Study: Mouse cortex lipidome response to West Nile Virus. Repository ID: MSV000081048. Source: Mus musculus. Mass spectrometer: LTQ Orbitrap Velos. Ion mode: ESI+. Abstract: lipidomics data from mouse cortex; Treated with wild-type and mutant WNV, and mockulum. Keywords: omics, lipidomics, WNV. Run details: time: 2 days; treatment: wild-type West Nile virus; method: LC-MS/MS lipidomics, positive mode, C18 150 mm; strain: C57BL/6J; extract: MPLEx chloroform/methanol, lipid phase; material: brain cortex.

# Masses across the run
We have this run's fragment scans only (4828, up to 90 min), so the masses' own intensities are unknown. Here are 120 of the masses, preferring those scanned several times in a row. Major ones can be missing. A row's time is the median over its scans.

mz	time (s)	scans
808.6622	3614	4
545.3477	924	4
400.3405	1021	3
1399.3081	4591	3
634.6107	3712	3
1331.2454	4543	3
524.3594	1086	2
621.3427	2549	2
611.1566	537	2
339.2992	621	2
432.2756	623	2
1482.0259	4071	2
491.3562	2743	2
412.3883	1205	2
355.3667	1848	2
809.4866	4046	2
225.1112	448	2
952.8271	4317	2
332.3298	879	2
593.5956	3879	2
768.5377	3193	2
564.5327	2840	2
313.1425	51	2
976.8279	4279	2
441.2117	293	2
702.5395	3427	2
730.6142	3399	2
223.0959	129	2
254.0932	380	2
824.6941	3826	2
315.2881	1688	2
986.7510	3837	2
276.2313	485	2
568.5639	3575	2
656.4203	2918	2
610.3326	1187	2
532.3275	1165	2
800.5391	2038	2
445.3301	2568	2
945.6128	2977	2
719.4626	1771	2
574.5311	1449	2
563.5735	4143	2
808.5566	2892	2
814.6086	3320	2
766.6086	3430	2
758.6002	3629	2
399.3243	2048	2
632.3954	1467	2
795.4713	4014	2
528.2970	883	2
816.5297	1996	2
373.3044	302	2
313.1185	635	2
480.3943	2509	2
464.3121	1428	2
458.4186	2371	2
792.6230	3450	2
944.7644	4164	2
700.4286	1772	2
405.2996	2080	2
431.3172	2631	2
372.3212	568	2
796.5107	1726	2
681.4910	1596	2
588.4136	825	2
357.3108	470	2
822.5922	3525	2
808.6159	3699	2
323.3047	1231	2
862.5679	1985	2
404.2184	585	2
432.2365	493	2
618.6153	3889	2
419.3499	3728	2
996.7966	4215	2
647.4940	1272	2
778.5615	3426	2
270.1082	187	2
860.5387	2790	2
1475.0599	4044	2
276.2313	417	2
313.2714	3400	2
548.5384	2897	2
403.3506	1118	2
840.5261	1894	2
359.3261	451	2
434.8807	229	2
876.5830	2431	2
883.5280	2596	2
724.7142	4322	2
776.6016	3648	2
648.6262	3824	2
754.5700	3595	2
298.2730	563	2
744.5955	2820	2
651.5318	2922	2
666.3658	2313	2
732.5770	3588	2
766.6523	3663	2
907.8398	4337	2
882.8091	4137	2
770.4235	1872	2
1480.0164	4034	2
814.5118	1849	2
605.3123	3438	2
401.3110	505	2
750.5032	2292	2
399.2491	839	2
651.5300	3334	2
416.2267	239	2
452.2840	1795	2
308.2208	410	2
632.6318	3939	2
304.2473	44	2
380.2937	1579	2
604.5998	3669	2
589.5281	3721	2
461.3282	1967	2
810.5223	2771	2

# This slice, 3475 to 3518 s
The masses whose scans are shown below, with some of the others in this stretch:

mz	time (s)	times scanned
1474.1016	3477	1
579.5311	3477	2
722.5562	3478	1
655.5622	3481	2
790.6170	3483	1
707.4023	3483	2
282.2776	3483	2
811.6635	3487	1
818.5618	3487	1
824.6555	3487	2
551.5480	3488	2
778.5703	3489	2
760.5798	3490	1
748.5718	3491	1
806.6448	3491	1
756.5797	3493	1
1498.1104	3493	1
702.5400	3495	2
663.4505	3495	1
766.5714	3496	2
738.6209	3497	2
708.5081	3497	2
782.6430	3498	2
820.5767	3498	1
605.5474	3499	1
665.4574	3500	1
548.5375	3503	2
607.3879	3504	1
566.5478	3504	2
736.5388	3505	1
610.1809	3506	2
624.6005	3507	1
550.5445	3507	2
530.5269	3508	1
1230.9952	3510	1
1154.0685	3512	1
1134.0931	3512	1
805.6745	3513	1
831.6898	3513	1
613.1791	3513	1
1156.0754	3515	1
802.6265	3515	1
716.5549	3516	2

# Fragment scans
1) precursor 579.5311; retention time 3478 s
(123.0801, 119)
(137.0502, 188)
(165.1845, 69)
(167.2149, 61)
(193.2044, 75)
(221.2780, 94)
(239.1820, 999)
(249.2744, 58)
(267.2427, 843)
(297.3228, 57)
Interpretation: The ion is C37H71O4+. A better scan would help confirm this.

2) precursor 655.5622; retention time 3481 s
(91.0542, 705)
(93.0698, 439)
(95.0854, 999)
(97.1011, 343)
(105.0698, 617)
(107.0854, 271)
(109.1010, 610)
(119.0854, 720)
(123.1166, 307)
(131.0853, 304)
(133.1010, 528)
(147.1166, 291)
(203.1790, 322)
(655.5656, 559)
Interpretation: Likely formula C43H76O5 ([M+H-H2O]+, ion C43H75O4+). Estimated probability 0.97. Class: Glycerolipids.
Peaks:
- 91.0542 C7H7+
- 93.0698 C7H9+
- 95.0854 C7H11+
- 97.1011 C7H13+
- 105.0698 C8H9+
- 107.0854 C8H11+
- 109.1010 C8H13+
- 119.0854 C9H11+
- 123.1166 C9H15+
- 131.0853 C10H11+
- 133.1010 C10H13+
- 147.1166 C11H15+
- 203.1790 C15H23+
- 655.5656 C43H75O4+ (precursor)

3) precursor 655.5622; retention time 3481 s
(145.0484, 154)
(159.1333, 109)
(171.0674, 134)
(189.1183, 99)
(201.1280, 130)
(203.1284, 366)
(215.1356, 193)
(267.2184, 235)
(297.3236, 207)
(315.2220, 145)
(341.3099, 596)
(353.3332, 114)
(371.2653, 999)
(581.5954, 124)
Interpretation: The ion is C43H75O4+. A better scan would help confirm this.

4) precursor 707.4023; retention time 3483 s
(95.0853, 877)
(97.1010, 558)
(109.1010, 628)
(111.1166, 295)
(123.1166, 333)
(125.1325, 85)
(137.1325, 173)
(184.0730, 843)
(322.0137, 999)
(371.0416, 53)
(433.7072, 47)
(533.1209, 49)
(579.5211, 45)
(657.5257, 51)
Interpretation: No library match. Candidate ion formulas, none certain: C44H55N2O6+, score 0.13. By mass alone: 137.1325 C10H17+, 125.1325 C9H17+, 123.1166 C9H15+, 111.1166 C8H15+, 109.1010 C8H13+, 97.1010 C7H13+, 95.0853 C7H11+.

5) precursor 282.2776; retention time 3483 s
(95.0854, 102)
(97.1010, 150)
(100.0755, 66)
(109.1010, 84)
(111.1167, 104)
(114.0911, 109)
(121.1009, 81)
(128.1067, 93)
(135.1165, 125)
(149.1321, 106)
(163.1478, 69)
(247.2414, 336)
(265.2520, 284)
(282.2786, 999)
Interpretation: Tentatively the lipid FA 18:1 amide (C18H35NO, [M+H]+). Estimated probability 0.51.
Peaks:
- 95.0854 C7H11+
- 97.1010 C7H13+
- 100.0755 C5H10NO+
- 109.1010 C8H13+
- 111.1167 C8H15+
- 114.0911 C6H12NO+
- 121.1009 C9H13+
- 128.1067 C7H14NO+
- 135.1165 C10H15+
- 149.1321 C11H17+
- 247.2414 C18H31+
- 265.2520 C18H33O+
- 282.2786 C18H36NO+ (precursor)

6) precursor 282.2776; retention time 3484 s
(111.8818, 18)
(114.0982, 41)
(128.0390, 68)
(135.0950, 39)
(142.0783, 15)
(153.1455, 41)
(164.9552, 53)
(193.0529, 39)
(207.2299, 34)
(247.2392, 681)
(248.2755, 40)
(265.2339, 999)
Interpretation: The ion is C18H36NO+. A better scan would help confirm this. Much of the strong signal is not assigned to this ion.

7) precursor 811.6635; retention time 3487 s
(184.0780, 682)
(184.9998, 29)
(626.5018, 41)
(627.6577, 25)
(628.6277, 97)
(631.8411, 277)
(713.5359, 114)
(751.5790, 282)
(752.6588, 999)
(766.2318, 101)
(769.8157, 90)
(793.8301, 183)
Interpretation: Best ion formula, uncertain: C47H92N2O6P+. Much of the strong signal is not assigned to this ion.

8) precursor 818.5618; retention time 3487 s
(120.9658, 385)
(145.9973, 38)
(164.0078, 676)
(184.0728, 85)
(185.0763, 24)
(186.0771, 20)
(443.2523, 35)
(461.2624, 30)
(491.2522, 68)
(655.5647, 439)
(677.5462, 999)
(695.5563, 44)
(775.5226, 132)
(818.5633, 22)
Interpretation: The ion is C45H82NNaO8P+. Estimated probability 0.97. Class: Glycerophospholipids.
Peaks:
- 164.0078 C2H8NNaO4P+
- 491.2522 C25H41NaO6P+
- 677.5462 C43H74NaO4+
- 775.5226 C43H77NaO8P+
- 818.5633 C45H82NNaO8P+ (precursor)

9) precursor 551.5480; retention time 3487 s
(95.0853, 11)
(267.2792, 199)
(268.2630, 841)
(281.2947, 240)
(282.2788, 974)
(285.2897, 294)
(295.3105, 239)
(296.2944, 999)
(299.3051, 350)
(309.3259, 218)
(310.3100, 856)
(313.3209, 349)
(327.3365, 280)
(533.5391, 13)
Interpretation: [M+H]+ of C35H70N2O2; a weak lead is N-[2-(hexadecanoylamino)ethyl]heptadecanamide, CCCCCCCCCCCCCCCCC(=O)NCCNC(=O)CCCCCCCCCCCCCCC or something close to it. Estimated probability 0.57. Class: Fatty Acyls.
Peaks:
- 267.2792 C17H35N2+
- 268.2630 C17H34NO+
- 281.2947 C18H37N2+
- 282.2788 C18H36NO+
- 285.2897 C17H37N2O+
- 295.3105 C19H39N2+
- 296.2944 C19H38NO+
- 299.3051 C18H39N2O+
- 309.3259 C20H41N2+
- 310.3100 C20H40NO+
- 313.3209 C19H41N2O+
- 327.3365 C20H43N2O+

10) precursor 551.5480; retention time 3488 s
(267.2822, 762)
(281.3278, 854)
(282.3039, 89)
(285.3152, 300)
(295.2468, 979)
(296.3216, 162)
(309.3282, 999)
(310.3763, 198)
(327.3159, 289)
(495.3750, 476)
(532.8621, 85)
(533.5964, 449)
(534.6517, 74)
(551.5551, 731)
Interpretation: The ion is C35H71N2O2+. A better scan would help confirm this.

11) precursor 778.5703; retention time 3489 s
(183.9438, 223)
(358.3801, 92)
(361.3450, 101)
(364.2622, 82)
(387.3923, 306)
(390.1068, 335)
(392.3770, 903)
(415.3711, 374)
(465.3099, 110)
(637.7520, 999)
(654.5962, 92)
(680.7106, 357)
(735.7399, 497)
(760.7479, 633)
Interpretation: The ion is C45H81NO7P+. A better scan would help confirm this.

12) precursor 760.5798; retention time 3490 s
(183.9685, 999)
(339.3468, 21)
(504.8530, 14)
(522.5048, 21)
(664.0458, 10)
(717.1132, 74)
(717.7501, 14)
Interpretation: The ion is C42H83NO8P+. A better scan would help confirm this. Much of the strong signal is not assigned to this ion.

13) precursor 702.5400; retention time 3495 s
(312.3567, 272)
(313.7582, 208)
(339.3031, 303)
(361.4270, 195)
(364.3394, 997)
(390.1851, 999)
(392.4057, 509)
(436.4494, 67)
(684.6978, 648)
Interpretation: The ion is C39H77NO7P+. A better scan would help confirm this.

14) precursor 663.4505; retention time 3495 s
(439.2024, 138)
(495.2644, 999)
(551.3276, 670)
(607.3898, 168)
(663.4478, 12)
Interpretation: [M+H]+ of C42H63O4P, probably Tris(2,4-di-tert-butylphenyl)phosphate, CC(C)(C)c1ccc(OP(=O)(Oc2ccc(C(C)(C)C)cc2C(C)(C)C)Oc2ccc(C(C)(C)C)cc2C(C)(C)C)c(C(C)(C)C)c1. Estimated probability 0.80. Class: Organic phosphoric acids and derivatives.
Peaks:
- 439.2024 C26H32O4P+
- 495.2644 C30H40O4P+
- 551.3276 C34H48O4P+
- 607.3898 C38H56O4P+
- 663.4478 C42H64O4P+ (precursor)
Structure candidates for C42H63O4P [M+H]+, most likely first:
- 0.80 Tris(2,4-di-tert-butylphenyl)phosphate, CC(C)(C)c1ccc(OP(=O)(Oc2ccc(C(C)(C)C)cc2C(C)(C)C)Oc2ccc(C(C)(C)C)cc2C(C)(C)C)c(C(C)(C)C)c1
- 0.04 tris(3,5-ditert-butylphenyl) phosphate, CC(C)(C)c1cc(OP(=O)(Oc2cc(C(C)(C)C)cc(C(C)(C)C)c2)Oc2cc(C(C)(C)C)cc(C(C)(C)C)c2)cc(C(C)(C)C)c1
- 0.16 other

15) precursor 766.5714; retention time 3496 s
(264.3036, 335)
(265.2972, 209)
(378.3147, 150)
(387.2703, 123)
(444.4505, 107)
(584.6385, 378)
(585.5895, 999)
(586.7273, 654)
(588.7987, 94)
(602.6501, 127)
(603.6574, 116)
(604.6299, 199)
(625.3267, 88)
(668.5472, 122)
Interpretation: Best ion formula, uncertain: C44H81NO7P+.

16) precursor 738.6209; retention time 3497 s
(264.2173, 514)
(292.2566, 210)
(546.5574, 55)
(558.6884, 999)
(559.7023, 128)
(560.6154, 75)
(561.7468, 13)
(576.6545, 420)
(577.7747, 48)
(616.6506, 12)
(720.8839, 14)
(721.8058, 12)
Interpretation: The ion is C44H84NO7+. A better scan would help confirm this.

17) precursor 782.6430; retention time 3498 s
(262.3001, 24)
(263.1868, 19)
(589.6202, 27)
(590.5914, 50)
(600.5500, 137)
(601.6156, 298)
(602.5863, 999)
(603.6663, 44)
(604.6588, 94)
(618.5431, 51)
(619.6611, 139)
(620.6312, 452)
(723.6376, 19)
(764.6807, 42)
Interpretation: Probably HexCer 40:2;O2, C46H87NO8, as [M+H]+. A better scan would help confirm this. Estimated probability 0.82.
Peaks:
- 602.5863 C40H76NO2+
- 618.5431 C39H72NO4+
- 620.6312 C41H82NO2+

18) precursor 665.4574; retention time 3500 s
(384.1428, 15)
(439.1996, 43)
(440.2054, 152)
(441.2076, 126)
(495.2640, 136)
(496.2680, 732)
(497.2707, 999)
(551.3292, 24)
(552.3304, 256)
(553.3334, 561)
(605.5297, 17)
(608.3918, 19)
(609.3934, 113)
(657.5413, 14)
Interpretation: Best ion formula, uncertain: C42H64O4P+. The selected precursor is its M+2 isotope peak.

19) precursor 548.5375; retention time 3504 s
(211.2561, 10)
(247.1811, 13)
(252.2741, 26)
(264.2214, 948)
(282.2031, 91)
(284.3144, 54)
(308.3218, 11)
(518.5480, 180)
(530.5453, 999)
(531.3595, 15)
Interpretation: The ion is C36H70NO2+. A better scan would help confirm this. Much of the strong signal is not assigned to this ion.

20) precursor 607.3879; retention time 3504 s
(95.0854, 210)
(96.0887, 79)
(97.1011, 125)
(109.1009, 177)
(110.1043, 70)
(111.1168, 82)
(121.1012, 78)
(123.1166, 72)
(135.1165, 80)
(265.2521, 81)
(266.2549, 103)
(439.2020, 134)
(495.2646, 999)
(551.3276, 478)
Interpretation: Likely formula C38H55O4P ([M+H]+, ion C38H56O4P+). Estimated probability 0.81.
Peaks:
- 95.0854 C7H11+
- 97.1011 C7H13+
- 109.1009 C8H13+
- 111.1168 C8H15+
- 121.1012 C9H13+
- 123.1166 C9H15+
- 135.1165 C10H15+
- 265.2521 C18H33O+
- 439.2020 C26H32O4P+
- 495.2646 C30H40O4P+
- 551.3276 C34H48O4P+
Structure candidates for C38H55O4P [M+H]+, most likely first:
- 0.15 CC(C)(C)c1ccc(OP(=O)(Oc2ccc(C(C)(C)C)cc2C(C)(C)C)Oc2ccc(C(C)(C)C)cc2C(C)(C)C)cc1 (in silico)
- 0.06 (2-tert-butylphenyl) bis(2,4-ditert-butylphenyl) phosphate, CC(C)(C)c1ccc(OP(=O)(Oc2ccccc2C(C)(C)C)Oc2ccc(C(C)(C)C)cc2C(C)(C)C)c(C(C)(C)C)c1
- 0.79 other

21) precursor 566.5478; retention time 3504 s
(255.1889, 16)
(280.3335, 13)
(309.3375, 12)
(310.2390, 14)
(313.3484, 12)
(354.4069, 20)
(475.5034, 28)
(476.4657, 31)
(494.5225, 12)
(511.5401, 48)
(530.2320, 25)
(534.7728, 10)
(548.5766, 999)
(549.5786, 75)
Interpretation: The ion is C36H72NO3+. A better scan would help confirm this. Much of the strong signal is not assigned to this ion.

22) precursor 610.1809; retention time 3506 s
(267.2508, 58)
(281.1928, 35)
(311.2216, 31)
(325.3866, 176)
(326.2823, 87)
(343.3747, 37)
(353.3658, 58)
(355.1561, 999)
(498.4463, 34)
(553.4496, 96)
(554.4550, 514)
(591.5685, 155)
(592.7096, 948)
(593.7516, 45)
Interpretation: Reads as siloxane background ion. A better scan would help confirm this. Estimated probability 0.93.

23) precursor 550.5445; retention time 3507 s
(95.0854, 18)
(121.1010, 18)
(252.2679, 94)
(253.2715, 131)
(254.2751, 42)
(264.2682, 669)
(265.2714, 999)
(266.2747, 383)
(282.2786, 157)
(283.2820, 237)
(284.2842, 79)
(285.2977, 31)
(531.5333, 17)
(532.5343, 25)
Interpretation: The ion is C36H70NO2+. The selected precursor is its M+2 isotope peak.

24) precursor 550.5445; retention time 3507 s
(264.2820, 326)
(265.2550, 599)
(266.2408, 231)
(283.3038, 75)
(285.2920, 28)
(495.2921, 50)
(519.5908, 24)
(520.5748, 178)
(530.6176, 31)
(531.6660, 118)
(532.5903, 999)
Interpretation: Best ion formula, uncertain: C36H70NO2+. The selected precursor is its M+2 isotope peak.

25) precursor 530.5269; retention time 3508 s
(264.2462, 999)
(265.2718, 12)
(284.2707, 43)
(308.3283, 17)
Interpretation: Best ion formula, uncertain: C36H68NO+. This ion alone may not settle the call.

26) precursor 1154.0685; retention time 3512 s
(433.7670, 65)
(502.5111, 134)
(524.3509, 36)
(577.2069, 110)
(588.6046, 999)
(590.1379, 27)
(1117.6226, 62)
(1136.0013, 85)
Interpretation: Best ion formula, uncertain: C72H142N2NaO6+. This ion alone may not settle the call. Much of the strong signal is not assigned to this ion.

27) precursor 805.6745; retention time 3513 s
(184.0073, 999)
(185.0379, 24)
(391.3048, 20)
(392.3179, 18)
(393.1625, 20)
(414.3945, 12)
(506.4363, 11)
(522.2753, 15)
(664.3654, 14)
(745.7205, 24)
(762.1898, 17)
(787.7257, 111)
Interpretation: Best ion formula, uncertain: C45H94N2O7P+. A better scan would help confirm this.

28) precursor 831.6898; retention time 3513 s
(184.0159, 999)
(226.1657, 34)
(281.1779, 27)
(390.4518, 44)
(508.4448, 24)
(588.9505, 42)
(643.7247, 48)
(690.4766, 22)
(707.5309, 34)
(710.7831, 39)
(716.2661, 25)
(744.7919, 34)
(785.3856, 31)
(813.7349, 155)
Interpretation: Tentatively the lipid SM 42:1;O3 (C47H95N2O7P, [M+H]+). A better scan would help confirm this. Estimated probability 0.67.
Peaks:
- 184.0159 C7H7NO3P+

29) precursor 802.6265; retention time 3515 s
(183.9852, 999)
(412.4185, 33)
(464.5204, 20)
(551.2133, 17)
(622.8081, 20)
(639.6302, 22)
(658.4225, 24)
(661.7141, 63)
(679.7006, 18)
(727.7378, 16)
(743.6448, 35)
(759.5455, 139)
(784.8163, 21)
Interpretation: Best ion formula, uncertain: C45H89NO8P+. A better scan would help confirm this. Much of the strong signal is not assigned to this ion.

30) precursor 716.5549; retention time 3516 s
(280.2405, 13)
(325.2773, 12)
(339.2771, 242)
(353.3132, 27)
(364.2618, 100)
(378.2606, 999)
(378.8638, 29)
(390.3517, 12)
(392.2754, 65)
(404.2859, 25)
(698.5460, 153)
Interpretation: The ion is C40H79NO7P+. A better scan would help confirm this.

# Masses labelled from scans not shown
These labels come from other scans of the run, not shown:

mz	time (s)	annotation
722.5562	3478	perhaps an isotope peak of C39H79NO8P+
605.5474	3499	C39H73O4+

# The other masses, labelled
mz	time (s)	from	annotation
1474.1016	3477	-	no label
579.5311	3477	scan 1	probably C37H71O4+
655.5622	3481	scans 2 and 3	probably C43H76O5 [M+H-H2O]+
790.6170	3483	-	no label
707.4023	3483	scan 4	no label
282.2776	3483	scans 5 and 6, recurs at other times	tentatively FA 18:1 amide, C18H35NO [M+H]+, usually a lab contaminant (perhaps background, or a peak's tail)
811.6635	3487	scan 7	tentatively C47H92N2O6P+ (the spectrum may be mixed)
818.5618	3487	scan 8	C45H82NNaO8P+
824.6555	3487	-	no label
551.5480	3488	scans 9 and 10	tentatively N-[2-(hexadecanoylamino)ethyl]heptadecanamide or an isomer, C35H70N2O2 [M+H]+, usually a lab contaminant
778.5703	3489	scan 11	probably C45H81NO7P+
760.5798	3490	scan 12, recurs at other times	probably C42H83NO8P+ (the spectrum may be mixed) (perhaps background, or a peak's tail)
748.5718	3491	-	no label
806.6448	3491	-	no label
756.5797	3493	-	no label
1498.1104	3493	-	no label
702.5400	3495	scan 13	probably C39H77NO7P+
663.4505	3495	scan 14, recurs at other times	likely Tris(2,4-di-tert-butylphenyl)phosphate, C42H63O4P [M+H]+, usually a lab contaminant (perhaps background, or a peak's tail)
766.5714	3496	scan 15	tentatively C44H81NO7P+
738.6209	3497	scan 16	probably C44H84NO7+
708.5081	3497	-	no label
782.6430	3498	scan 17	likely HexCer 40:2;O2, C46H87NO8 [M+H]+
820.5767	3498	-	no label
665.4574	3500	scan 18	perhaps an isotope peak of C42H64O4P+
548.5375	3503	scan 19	probably C36H70NO2+ (the spectrum may be mixed)
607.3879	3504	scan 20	probably C38H55O4P [M+H]+
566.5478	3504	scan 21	probably C36H72NO3+ (the spectrum may be mixed)
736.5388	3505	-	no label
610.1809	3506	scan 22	probably a siloxane background ion
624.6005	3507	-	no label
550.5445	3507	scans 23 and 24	perhaps an isotope peak of C36H70NO2+
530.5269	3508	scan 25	tentatively C36H68NO+
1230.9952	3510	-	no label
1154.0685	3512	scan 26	tentatively C72H142N2NaO6+ (the spectrum may be mixed)
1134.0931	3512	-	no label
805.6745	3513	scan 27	tentatively C45H94N2O7P+
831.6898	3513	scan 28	tentatively SM 42:1;O3, C47H95N2O7P [M+H]+
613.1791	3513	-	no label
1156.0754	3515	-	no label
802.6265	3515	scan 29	tentatively C45H89NO8P+ (the spectrum may be mixed)
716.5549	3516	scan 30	probably C40H79NO7P+